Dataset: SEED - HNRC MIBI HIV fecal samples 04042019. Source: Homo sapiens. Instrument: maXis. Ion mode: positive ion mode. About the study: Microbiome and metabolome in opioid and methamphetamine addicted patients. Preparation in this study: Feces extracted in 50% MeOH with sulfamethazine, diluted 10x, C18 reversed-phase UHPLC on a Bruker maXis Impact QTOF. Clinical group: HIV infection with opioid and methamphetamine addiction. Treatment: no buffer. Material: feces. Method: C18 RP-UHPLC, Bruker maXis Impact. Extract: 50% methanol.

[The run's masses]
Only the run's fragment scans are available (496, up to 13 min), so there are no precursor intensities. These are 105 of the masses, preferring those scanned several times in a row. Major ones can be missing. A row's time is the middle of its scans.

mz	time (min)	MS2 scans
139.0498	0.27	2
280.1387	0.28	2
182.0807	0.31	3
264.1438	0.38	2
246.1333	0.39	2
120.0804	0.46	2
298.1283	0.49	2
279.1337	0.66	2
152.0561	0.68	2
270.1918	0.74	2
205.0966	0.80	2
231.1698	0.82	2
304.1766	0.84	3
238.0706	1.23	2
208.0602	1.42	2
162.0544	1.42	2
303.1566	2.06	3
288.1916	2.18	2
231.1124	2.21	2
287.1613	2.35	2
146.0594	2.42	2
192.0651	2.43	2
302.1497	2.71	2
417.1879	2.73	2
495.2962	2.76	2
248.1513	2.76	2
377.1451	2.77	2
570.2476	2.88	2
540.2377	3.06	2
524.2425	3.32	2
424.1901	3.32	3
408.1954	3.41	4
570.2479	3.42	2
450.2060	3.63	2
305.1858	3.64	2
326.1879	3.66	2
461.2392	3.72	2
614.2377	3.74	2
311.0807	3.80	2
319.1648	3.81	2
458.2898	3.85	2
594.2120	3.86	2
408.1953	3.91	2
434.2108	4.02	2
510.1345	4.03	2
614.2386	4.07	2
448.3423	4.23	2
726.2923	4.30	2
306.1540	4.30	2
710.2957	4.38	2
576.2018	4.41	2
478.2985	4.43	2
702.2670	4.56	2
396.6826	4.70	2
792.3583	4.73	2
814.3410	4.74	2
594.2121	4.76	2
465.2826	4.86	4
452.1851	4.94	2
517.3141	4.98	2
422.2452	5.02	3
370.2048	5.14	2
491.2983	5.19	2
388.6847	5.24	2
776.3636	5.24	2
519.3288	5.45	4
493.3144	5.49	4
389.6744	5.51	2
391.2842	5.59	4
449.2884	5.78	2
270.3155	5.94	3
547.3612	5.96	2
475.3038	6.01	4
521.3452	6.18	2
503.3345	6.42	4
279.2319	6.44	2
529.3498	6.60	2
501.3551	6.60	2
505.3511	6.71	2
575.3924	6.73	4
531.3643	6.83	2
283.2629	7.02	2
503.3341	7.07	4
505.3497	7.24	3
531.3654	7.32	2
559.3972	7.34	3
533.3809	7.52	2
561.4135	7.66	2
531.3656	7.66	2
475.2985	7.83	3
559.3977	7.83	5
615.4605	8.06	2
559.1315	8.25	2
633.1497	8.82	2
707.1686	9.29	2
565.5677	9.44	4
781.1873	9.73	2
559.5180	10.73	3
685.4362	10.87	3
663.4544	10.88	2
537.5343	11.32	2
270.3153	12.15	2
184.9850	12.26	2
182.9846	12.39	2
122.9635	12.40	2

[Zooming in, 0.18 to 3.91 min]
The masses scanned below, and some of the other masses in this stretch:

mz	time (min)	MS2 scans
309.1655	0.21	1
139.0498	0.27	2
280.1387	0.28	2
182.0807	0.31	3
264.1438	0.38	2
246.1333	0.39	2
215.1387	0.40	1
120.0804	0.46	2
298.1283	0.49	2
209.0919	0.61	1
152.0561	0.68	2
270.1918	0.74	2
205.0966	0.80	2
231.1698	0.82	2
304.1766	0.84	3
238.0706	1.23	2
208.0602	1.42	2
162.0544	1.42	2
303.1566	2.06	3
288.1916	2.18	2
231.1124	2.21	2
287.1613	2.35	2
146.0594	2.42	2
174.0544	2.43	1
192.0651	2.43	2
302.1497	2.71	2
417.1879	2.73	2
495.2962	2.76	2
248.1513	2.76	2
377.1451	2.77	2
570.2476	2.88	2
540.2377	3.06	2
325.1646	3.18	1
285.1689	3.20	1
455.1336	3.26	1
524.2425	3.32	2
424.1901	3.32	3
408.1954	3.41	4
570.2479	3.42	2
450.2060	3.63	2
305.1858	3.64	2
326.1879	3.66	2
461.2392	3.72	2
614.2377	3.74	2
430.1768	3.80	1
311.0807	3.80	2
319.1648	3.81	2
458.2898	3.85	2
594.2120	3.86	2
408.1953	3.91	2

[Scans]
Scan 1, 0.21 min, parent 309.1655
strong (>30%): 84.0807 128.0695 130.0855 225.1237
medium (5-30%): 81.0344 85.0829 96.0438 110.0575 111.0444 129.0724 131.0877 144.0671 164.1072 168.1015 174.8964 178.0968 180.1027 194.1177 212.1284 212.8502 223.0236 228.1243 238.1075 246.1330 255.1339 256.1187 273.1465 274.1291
C12H24N2O7, [M+H]+: fructosyl-lysine or an isomer (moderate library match). NC(CCCCNCC(=O)C(O)C(O)C(O)CO)C(=O)O. Belongs to Carboxylic acids and derivatives.
Annotated peaks: 84.0807: C5H10N+ | 96.0438: C5H6NO+ | 111.0444: C6H7O2+ | 128.0695: C6H10NO2+ | 130.0855: C6H12NO2+ | 164.1072: C10H14NO+ | 194.1177: C11H16NO2+ | 212.1284: C11H18NO3+ | 225.1237: C11H17N2O3+ | 255.1339: C12H19N2O4+ (3 H2O lost)

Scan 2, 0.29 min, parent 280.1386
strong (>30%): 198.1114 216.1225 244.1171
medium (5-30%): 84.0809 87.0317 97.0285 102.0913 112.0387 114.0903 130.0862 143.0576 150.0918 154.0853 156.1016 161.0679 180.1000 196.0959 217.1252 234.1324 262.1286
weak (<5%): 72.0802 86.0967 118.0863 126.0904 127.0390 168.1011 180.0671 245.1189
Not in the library, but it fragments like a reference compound (CC(C)(C)C(N)C(=O)OCC(=O)C(O)C(O)C(O)CO) offset by -14.0157 = -CH2. (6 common, 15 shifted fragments) Ion C11H22NO7+, neutral C11H21NO7. Treat the relationship as a lead only.
Annotated peaks: 72.0802: C4H10N+ | 84.0809: C5H10N+ | 86.0967: C5H12N+ | 97.0285: C5H5O2+ | 102.0913: C5H12NO+ | 114.0903: C6H12NO+ | 118.0863: C5H12NO2+ | 130.0862: C6H12NO2+ | 154.0853: C8H12NO2+ | 156.1016: C8H14NO2+ | 168.1011: C9H14NO2+ | 196.0959: C10H14NO3+ | 198.1114: C10H16NO3+ | 216.1225: C10H18NO4+ (CH2O2 + H2O lost) | 234.1324: C10H20NO5+ (CH2O2 lost) | 244.1171: C11H18NO5+ (2 H2O lost) | 262.1286: C11H20NO6+ (H2O lost)

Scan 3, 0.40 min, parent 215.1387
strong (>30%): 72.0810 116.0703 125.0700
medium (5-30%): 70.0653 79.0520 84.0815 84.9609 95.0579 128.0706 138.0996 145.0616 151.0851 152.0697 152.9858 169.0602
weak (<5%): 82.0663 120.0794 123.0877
Ion C10H19N2O3+, likely [M+H]+ of C10H18N2O3; structure open. Class: Carboxylic acids and derivatives.
Annotated peaks: 70.0653: C4H8N+ | 72.0810: C4H10N+ | 116.0703: C5H10NO2+ (C5H9NO lost) | 120.0794: C8H10N+ | 125.0700: C6H9N2O+ (C4H10O2 lost) | 128.0706: C6H10NO2+ (C4H9NO lost) | 151.0851: C8H11N2O+ | 152.0697: C8H10NO2+

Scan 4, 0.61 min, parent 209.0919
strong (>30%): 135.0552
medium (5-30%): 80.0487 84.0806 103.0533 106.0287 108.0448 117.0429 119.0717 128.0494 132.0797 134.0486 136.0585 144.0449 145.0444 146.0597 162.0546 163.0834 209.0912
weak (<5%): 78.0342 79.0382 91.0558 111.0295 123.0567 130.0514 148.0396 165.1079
Ion C10H13N2O3+, likely [M+H]+ of C10H12N2O3; structure open.
Annotated peaks: 78.0342: C5H4N+ | 80.0487: C5H6N+ | 84.0806: C5H10N+ | 103.0533: C8H7+ | 106.0287: C6H4NO+ | 108.0448: C6H6NO+ | 128.0494: C9H6N+ | 132.0797: C9H10N+ (CH3NO3 lost) | 135.0552: C7H7N2O+ (C3H6O2 lost) | 146.0597: C9H8NO+ (CH5NO2 lost) | 148.0396: C8H6NO2+ (C2H7NO lost) | 162.0546: C9H8NO2+ (CH5NO lost) | 209.0912: precursor

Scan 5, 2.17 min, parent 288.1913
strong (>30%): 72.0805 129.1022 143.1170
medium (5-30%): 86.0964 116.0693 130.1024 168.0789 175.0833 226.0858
Ion C13H26N3O4+, likely [M+H]+ of C13H25N3O4; structure open.
Annotated peaks: 72.0805: C4H10N+ | 86.0964: C5H12N+ | 116.0693: C5H10NO2+ | 129.1022: C6H13N2O+ | 143.1170: C7H15N2O+
Candidates for C13H25N3O4 [M+H]+, with the chance of each: Gly-Ile-Val, CCC(C)C(NC(=O)CN)C(=O)NC(C(=O)O)C(C)C (0.07) | Gly-Val-Ile, CCC(C)C(NC(=O)C(NC(=O)CN)C(C)C)C(=O)O (0.06) | something else (0.87)

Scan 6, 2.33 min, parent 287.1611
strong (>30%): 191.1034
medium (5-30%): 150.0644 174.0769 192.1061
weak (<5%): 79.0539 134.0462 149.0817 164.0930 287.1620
abacavir, C14H18N6O, [M+H]+, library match (level 2). SMILES Nc1nc(NC2CC2)c2ncn(C3C=CC(CO)C3)c2n1 No standard was run, so an isomer is possible. Compound class: Nucleosides, nucleotides, and analogues > Nucleoside and nucleotide analogues.
Annotated peaks: 134.0462: C5H4N5+ | 149.0817: C7H9N4+ | 164.0930: C7H10N5+ | 174.0769: C8H8N5+ | 191.1034: C8H11N6+ (*n1cnc2c(NC3CC3)nc(N)nc21) | 287.1620: precursor

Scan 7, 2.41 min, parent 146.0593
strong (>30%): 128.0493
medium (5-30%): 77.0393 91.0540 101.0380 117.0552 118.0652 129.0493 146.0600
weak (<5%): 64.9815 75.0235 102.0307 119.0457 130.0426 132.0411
Composition C9H8NO+; not identified further. Class: Isoquinolines and derivatives. Possibly formed in the source.
Annotated peaks: 77.0393: C6H5+ (C3H3NO lost) | 91.0540: C7H7+ (C2HNO lost) | 101.0380: C8H5+ (CH3NO lost) | 118.0652: C8H8N+ (CO lost) | 128.0493: C9H6N+ (H2O lost) | 146.0600: precursor

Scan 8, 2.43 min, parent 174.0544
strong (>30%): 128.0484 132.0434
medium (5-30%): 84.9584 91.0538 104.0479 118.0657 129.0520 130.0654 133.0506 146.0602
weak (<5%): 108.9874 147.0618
Composition C10H8NO2+; not identified further. Class: Indoles and derivatives.
Annotated peaks: 91.0538: C7H7+ (C3HNO2 lost) | 118.0657: C8H8N+ (C2O2 lost) | 128.0484: C9H6N+ (CH2O2 lost) | 130.0654: C9H8N+ (CO2 lost) | 132.0434: C8H6NO+ (C2H2O lost) | 146.0602: C9H8NO+ (CO lost)

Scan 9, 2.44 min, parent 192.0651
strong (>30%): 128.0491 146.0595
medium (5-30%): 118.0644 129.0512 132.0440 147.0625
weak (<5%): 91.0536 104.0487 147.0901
[M+H]+, C10H9NO3, O=C(O)CC1C(O)=Nc2ccccc21, (2-oxo-2,3-dihydro-1H-indol-3-yl)acetic acid [level 2] A positional isomer or stereoisomer could give the same spectrum. Class: Organoheterocyclic compounds / Indoles and derivatives.
Annotated peaks: 91.0536: C7H7+ benzyl/tropylium | 104.0487: C7H6N+ (C3H4O3 lost) | 118.0644: C8H8N+ (C2H2O3 lost) | 128.0491: C9H6N+ (CH2O2 + H2O lost) | 132.0440: C8H6NO+ (*C1C(O)=Nc2ccccc21) | 146.0595: C9H8NO+ (CH2O2 lost)

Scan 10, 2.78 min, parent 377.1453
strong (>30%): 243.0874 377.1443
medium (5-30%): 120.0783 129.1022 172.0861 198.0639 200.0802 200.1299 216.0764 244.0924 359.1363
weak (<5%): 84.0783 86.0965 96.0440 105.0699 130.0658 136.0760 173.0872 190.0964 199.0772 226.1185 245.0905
Level 3: C17H20N4O6 | [M+H]+ | Riboflavin or isomer | Cc1cc2nc3c(=O)[nH]c(=O)nc-3n(CC(O)C(O)C(O)CO)c2cc1C. Class: Pteridines and derivatives.
Annotated peaks: 172.0861: C10H10N3+ | 200.0802: C11H10N3O+ | 243.0874: C12H11N4O2+ | 377.1443: precursor

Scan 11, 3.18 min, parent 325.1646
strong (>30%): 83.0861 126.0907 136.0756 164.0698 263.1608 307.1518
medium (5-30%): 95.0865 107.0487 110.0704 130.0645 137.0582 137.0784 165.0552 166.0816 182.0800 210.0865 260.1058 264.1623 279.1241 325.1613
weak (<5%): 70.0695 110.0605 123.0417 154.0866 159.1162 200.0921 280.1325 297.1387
Fragments with one fitting formula: 136.0756 C8H10NO+, 130.0645 C9H8N+, 110.0704 C5H8N3+, 83.0861 C6H11+. Commonly read as 136.0756 (tyrosine immonium), though other structures fit. Formula candidates: C18H21N4O2+ 0.13. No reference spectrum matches.

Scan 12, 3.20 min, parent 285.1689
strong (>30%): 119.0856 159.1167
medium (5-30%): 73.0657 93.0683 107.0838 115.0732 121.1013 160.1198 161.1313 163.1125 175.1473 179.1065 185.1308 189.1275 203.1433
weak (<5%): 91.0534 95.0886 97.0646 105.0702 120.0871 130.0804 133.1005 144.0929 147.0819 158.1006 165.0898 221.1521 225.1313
Composition C15H25O5+; not identified further.
Annotated peaks: 105.0702: C8H9+ | 119.0856: C9H11+ | 121.1013: C9H13+ | 133.1005: C10H13+ | 159.1167: C12H15+ | 161.1313: C12H17+ | 175.1473: C13H19+ | 179.1065: C11H15O2+ | 189.1275: C13H17O+ | 203.1433: C14H19O+

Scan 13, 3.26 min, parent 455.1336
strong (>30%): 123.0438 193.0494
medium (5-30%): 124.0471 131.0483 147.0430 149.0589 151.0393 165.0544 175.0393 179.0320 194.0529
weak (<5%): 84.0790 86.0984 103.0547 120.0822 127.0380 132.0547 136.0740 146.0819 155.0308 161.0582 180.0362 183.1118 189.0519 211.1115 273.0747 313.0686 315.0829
Ion formula probably C24H23O9+.
Annotated peaks: 123.0438: C7H7O2+ | 131.0483: C9H7O+ | 147.0430: C9H7O2+ | 149.0589: C9H9O2+ | 151.0393: C8H7O3+ | 165.0544: C9H9O3+ | 175.0393: C10H7O3+ | 193.0494: C10H9O4+ | 273.0747: C15H13O5+

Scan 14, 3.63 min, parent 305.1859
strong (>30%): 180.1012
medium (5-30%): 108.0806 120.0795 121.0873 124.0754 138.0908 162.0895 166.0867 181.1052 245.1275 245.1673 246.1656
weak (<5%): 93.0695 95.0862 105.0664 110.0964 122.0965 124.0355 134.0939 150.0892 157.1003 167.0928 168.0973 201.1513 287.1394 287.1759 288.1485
Composition C17H25N2O3+; not identified further.
Annotated peaks: 108.0806: C7H10N+ | 120.0795: C8H10N+ | 124.0754: C7H10NO+ | 138.0908: C8H12NO+ | 180.1012: C10H14NO2+ | 245.1275: C14H17N2O2+ (C3H8O lost)

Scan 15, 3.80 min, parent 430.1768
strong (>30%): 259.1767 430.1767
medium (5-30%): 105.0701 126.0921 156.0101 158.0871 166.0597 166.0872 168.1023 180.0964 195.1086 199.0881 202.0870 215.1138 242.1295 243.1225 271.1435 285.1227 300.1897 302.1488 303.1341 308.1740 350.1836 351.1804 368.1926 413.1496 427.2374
Ion C20H29N3NaO4S+, likely [M+Na]+ of C20H29N3O4S; structure open. Class: Benzene and substituted derivatives. This ion alone may not settle the call.
Annotated peaks: 105.0701: C8H9+ | 156.0101: C6H6NO2S+ | 168.1023: C9H14NO2+ | 202.0870: C7H17NNaO2S+ | 215.1138: C11H16N2NaO+ | 242.1295: C9H21N3NaOS+ | 243.1225: C13H18NNaO2+• | 259.1767: C14H24N2NaO+ | 350.1836: C19H25N3NaO2+ (CH4O2S lost) | 351.1804: C20H26NNaO3+• | 368.1926: C19H27N3NaO3+ (CH2OS lost) | 413.1496: C20H26N2NaO4S+ (NH3 lost) | 430.1767: precursor

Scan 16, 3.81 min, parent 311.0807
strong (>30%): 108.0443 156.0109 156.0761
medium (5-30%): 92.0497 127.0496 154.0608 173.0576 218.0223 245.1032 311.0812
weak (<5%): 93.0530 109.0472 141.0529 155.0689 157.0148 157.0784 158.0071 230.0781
Likely Sulfadimethoxine, COc1cc(NS(=O)(=O)c2ccc(N)cc2)nc(OC)n1 (C12H14N4O4S, [M+H]+). Class: Benzene and substituted derivatives.
Annotated peaks: 92.0497: C6H6N+ (*c1ccc(N)cc1) | 108.0443: C6H6NO+ | 127.0496: C5H7N2O2+ | 154.0608: C6H8N3O2+ (*Nc1cc(OC)nc(OC)n1) | 156.0109: C6H6NO2S+ (*S(=O)(=O)c1ccc(N)cc1) | 156.0761: C6H10N3O2+ (*Nc1cc(OC)nc(OC)n1) | 218.0223: C6H8N3O4S+ (*S(=O)(=O)Nc1cc(OC)nc(OC)n1) | 245.1032: C12H13N4O2+ (H2O2S lost) | 311.0812: precursor
Candidates for C12H14N4O4S [M+H]+, with the chance of each: Sulfadimethoxine, COc1cc(NS(=O)(=O)c2ccc(N)cc2)nc(OC)n1 (0.79) | sulphamoprine, COc1cc(OC)nc(NS(=O)(=O)c2ccc(N)cc2)n1 (0.09) | Sulfadoxine, COc1ncnc(NS(=O)(=O)c2ccc(N)cc2)c1OC (0.05) | something else (0.07)

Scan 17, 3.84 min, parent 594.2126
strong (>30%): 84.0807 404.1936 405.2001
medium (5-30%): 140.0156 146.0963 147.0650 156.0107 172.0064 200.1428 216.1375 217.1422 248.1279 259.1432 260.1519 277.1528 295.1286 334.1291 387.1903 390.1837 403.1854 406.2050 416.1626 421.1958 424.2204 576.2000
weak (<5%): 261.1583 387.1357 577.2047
Level 4: C25H29F2N7O8 | [M+H]+.
Annotated peaks: 84.0807: C5H10N+ | 140.0156: C3H4F2NO3+ | 147.0650: C6H11O4+ | 277.1528: C15H21N2O3+ | 576.2000: C25H28F2N7O7+ (H2O lost)

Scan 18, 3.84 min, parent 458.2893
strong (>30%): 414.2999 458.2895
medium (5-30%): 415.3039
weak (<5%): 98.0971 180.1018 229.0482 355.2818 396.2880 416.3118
Ion formula probably C27H40NO5+.
Annotated peaks: 180.1018: C10H14NO2+ | 414.2999: C26H40NO3+ (CO2 lost) | 458.2895: precursor

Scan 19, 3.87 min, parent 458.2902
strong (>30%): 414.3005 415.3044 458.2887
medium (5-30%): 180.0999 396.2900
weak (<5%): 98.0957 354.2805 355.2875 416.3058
Ion formula probably C27H40NO5+.
Annotated peaks: 396.2900: C26H38NO2+ (CH2O3 lost) | 414.3005: C26H40NO3+ (CO2 lost) | 458.2887: precursor

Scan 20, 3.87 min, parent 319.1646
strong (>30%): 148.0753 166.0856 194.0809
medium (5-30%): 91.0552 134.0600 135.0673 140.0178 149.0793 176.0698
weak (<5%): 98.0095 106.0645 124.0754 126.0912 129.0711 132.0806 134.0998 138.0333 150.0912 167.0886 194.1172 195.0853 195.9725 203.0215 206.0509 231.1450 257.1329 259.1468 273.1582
Ion C17H23N2O4+, likely [M+H]+ of C17H22N2O4; structure open.
Annotated peaks: 106.0645: C7H8N+ | 134.0600: C8H8NO+ | 148.0753: C9H10NO+ | 166.0856: C9H12NO2+ | 176.0698: C10H10NO2+ | 194.0809: C10H12NO3+

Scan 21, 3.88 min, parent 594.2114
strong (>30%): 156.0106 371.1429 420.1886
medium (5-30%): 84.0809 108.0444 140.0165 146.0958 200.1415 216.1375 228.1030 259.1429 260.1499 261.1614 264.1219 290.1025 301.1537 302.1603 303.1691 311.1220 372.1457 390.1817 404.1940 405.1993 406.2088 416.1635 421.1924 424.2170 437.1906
Fragments with one fitting formula: 146.0958 C10H12N+, 108.0444 C6H6NO+, 84.0809 C5H10N+. Commonly read as 84.0809 (lysine or pipecolate immonium), though other structures fit. Formula candidates: C27H36N3O10S+ 0.21. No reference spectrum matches.

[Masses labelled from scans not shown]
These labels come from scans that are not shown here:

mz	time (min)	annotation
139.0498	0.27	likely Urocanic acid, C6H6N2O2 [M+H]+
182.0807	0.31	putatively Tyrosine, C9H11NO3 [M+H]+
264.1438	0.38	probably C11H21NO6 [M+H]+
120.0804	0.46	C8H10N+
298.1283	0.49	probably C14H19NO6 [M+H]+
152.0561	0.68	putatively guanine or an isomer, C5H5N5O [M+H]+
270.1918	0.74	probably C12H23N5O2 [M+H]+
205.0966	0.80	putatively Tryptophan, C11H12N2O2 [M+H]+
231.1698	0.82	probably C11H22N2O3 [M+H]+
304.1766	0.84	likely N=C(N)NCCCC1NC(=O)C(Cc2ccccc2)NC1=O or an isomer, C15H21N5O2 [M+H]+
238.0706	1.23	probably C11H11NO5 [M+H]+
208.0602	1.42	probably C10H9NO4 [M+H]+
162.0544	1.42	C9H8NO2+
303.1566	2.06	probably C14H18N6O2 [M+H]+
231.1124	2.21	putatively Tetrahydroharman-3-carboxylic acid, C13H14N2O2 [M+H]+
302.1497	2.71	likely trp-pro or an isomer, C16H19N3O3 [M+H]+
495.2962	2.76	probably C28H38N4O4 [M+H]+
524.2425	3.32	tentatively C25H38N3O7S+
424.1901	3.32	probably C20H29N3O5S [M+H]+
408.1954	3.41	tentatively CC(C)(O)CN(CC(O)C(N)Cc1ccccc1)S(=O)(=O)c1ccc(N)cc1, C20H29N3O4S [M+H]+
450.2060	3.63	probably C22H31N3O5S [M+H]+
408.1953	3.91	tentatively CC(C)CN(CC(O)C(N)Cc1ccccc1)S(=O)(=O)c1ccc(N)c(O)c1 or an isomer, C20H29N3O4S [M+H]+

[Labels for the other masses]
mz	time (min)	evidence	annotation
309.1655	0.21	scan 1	tentatively fructosyl-lysine or an isomer, C12H24N2O7 [M+H]+
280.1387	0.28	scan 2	C11H22NO7+
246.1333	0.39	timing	probably [M+H-H2O]+ of the molecule that gives 264.1438 (C11H21NO6)
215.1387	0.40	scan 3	probably C10H18N2O3 [M+H]+
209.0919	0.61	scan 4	probably C10H12N2O3 [M+H]+
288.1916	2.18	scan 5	probably C13H25N3O4 [M+H]+
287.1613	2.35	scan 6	putatively abacavir, C14H18N6O [M+H]+
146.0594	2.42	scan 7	C9H8NO+
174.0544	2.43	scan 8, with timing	probably [M+H-H2O]+ of the molecule that gives 192.0651 (putatively (2-oxo-2,3-dihydro-1H-indol-3-yl)acetic acid)
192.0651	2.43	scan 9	putatively (2-oxo-2,3-dihydro-1H-indol-3-yl)acetic acid, C10H9NO3 [M+H]+
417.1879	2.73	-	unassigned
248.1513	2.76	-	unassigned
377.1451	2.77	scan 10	tentatively Riboflavin or an isomer, C17H20N4O6 [M+H]+
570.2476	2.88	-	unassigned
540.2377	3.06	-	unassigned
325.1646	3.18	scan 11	unassigned
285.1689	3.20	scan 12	C15H25O5+
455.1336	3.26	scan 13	tentatively C24H23O9+
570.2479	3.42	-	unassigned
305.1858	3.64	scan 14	C17H25N2O3+
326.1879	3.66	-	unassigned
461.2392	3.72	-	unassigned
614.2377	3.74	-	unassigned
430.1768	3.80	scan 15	probably C20H29N3O4S [M+Na]+
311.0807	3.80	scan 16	likely Sulfadimethoxine, C12H14N4O4S [M+H]+, often an added standard
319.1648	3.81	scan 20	probably C17H22N2O4 [M+H]+
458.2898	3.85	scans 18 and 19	tentatively C27H40NO5+
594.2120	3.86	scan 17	probably C25H29F2N7O8 [M+H]+

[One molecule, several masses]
- At 0.38 min, 2 masses probably come from one molecule, C11H21NO6: 264.1438 [M+H]+ and 246.1333 [M+H-H2O]+.
- At 2.43 min, 2 masses probably come from one molecule, putatively (2-oxo-2,3-dihydro-1H-indol-3-yl)acetic acid (C10H9NO3): 192.0651 [M+H]+ and 174.0544 [M+H-H2O]+.